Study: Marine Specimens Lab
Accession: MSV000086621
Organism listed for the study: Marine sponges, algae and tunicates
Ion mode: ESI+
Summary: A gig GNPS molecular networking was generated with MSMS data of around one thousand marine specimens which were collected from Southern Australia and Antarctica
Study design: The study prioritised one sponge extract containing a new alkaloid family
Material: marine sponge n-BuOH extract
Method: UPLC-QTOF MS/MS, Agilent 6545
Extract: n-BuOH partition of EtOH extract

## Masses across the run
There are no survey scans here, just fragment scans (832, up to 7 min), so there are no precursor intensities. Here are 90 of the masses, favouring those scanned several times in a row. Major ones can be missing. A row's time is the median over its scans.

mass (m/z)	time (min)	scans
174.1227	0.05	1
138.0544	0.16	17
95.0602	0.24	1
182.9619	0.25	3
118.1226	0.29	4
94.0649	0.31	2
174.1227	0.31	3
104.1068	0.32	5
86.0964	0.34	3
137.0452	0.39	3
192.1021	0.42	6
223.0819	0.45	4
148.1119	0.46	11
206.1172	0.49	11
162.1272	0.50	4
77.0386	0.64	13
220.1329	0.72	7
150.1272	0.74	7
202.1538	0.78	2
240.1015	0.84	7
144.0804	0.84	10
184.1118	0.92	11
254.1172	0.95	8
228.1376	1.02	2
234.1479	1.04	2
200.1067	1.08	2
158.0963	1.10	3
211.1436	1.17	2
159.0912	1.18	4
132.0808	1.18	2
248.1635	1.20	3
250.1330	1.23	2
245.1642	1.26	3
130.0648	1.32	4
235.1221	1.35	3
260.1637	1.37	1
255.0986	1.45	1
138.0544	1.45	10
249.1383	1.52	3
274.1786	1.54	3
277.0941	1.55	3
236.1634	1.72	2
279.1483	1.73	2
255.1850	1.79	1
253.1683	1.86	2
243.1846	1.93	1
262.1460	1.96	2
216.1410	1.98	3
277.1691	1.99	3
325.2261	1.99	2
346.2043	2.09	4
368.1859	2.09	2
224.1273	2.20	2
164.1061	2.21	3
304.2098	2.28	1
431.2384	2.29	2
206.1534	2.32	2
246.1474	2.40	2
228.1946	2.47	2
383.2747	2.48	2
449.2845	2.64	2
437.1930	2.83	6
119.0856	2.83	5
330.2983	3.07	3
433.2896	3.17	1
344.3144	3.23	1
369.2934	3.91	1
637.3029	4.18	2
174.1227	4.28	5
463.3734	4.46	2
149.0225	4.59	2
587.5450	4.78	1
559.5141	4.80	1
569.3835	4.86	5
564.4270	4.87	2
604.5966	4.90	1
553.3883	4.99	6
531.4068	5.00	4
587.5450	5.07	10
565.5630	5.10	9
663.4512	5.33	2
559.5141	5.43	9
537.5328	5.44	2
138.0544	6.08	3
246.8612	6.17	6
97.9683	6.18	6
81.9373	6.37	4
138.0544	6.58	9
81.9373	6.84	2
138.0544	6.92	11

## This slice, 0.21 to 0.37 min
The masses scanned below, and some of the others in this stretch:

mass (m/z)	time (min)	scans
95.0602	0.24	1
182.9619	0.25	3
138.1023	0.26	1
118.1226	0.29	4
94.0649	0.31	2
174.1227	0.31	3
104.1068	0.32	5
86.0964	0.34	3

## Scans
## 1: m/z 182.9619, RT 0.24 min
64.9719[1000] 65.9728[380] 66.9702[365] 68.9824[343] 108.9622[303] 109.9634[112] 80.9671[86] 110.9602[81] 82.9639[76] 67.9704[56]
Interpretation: Likely inorganic or metal-containing ion.

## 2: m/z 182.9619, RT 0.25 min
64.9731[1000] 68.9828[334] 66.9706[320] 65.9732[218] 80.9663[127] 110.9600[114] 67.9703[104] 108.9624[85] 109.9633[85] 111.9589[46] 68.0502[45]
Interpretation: Likely inorganic or metal-containing ion.

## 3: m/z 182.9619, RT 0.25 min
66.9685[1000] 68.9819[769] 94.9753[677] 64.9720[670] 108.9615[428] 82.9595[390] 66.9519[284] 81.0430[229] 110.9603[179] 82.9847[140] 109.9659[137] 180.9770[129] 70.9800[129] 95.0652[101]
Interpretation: Likely inorganic or metal-containing ion. A better scan would help confirm this.

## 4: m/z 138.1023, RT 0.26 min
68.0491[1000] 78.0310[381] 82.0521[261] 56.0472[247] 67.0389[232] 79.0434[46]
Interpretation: C7H12N3+; most likely C7H11N3 as [M+H]+. No structure assigned.
Structure candidates for C7H11N3 [M+H]+, most likely first: 4-(2-cyanoethylamino)butanenitrile, N#CCCCNCCC#N, p=0.20; none of these, p=0.80
Assigned peaks: 68.0491 C4H6N+ (C3H6N2 lost)

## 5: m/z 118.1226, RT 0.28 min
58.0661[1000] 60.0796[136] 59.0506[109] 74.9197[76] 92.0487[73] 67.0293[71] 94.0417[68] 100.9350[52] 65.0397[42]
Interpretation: C6H16NO+; most likely C6H15NO as [M+H]+. No structure assigned. A better scan would help confirm this.
Structure candidates for C6H16NO [M]+, most likely first: 2-methylcholine, CC(O)C[N+](C)(C)C, p=0.17; none of these, p=0.83
Assigned peaks: 58.0661 C3H8N+ (C3H8O lost); 60.0796 C3H10N+ (C3H6O lost)

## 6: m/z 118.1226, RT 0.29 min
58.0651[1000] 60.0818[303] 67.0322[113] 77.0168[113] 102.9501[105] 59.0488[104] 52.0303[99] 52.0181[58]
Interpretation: C6H16NO+; most likely C6H15NO as [M+H]+. No structure assigned.
Assigned peaks: 58.0651 C3H8N+ (C3H8O lost); 59.0488 C3H7O+ (C3H9N lost); 60.0818 C3H10N+ (C3H6O lost)

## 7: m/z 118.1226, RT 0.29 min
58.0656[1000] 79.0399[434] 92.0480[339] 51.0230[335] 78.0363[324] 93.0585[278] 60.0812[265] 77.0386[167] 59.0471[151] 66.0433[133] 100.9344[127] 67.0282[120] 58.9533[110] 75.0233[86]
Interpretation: Ion formula C6H16NO+; adduct and structure open. Some main peaks are unassigned, so the spectrum may be mixed.

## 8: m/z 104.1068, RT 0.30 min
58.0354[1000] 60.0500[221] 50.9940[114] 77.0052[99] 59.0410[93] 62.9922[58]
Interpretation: Ion formula C5H14NO+; adduct and structure open. A better scan would help confirm this. Some main peaks are unassigned, so the spectrum may be mixed.

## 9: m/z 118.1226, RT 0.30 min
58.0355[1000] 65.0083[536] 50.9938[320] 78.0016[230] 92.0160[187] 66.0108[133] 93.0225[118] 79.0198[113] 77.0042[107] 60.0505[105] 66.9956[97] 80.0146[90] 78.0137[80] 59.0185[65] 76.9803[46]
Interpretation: Tentative composition C6H16NO+. Some main peaks are unassigned, so the spectrum may be mixed.

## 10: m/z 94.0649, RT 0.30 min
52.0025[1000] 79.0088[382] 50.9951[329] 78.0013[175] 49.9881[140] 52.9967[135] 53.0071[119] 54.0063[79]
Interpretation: Ion formula C6H8N+; adduct and structure open. Some main peaks are unassigned, so the spectrum may be mixed.

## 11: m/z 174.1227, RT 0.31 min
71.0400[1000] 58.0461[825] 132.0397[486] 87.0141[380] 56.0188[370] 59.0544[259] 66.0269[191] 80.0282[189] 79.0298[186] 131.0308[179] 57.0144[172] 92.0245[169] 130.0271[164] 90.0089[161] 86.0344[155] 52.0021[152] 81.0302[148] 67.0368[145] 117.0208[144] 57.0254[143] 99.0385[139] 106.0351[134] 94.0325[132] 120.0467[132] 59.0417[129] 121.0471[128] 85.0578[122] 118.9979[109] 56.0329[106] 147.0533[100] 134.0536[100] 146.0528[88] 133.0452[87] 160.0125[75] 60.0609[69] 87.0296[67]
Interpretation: Tentative composition C7H16N3O2+. A better scan would help confirm this. Some main peaks are unassigned, so the spectrum may be mixed.

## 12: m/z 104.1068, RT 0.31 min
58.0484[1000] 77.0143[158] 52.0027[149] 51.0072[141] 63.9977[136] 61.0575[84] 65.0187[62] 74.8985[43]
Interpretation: Tentative composition C5H14NO+. A better scan would help confirm this. Some main peaks are unassigned, so the spectrum may be mixed.

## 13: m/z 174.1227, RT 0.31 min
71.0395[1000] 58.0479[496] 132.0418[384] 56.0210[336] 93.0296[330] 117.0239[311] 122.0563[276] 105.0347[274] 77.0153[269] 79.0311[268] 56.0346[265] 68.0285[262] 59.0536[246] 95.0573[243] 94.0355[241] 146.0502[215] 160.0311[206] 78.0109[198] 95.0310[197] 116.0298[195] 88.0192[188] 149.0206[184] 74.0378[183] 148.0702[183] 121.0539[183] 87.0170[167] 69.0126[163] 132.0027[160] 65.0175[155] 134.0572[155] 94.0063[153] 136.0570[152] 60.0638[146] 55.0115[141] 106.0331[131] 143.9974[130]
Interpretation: Tentative composition C7H16N3O2+. A better scan would help confirm this. Some main peaks are unassigned, so the spectrum may be mixed.

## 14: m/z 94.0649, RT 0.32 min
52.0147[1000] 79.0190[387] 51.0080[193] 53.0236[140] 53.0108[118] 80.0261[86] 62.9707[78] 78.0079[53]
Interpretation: Ion formula C6H8N+; adduct and structure open. Some main peaks are unassigned, so the spectrum may be mixed.

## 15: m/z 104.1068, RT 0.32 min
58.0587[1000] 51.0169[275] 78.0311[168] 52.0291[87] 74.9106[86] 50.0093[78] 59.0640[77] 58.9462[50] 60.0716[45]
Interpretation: Tentative composition C5H14NO+. A better scan would help confirm this. Some main peaks are unassigned, so the spectrum may be mixed.

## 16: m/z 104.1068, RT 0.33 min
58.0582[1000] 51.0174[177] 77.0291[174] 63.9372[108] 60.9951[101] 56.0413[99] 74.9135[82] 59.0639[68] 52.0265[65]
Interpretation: Tentative composition C5H14NO+. Some main peaks are unassigned, so the spectrum may be mixed.

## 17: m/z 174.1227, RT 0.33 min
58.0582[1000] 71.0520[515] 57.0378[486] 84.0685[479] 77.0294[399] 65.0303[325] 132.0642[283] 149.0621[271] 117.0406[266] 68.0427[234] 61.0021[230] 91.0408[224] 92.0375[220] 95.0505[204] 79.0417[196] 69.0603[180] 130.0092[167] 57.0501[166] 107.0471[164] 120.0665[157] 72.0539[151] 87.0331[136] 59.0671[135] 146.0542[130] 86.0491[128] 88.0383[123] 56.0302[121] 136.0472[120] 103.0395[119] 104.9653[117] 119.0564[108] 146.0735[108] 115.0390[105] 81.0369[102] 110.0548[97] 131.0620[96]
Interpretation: Tentative composition C7H16N3O2+. A better scan would help confirm this. Some main peaks are unassigned, so the spectrum may be mixed.

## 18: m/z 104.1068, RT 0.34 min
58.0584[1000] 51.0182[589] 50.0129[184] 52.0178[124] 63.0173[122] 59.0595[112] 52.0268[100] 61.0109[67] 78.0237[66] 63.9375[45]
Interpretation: Tentative composition C5H14NO+. A better scan would help confirm this. Some main peaks are unassigned, so the spectrum may be mixed.

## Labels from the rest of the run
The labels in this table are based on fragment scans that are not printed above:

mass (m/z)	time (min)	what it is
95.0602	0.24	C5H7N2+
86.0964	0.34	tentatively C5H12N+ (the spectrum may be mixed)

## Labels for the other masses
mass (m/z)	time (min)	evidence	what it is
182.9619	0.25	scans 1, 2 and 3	probably an inorganic or metal-containing ion
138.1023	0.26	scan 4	probably C7H11N3 [M+H]+
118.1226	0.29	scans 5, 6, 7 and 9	probably C6H15NO [M+H]+
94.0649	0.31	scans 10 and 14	probably C6H8N+ (the spectrum may be mixed)
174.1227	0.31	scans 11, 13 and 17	tentatively C7H16N3O2+ (the spectrum may be mixed)
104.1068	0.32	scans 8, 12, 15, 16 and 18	probably C5H14NO+ (the spectrum may be mixed)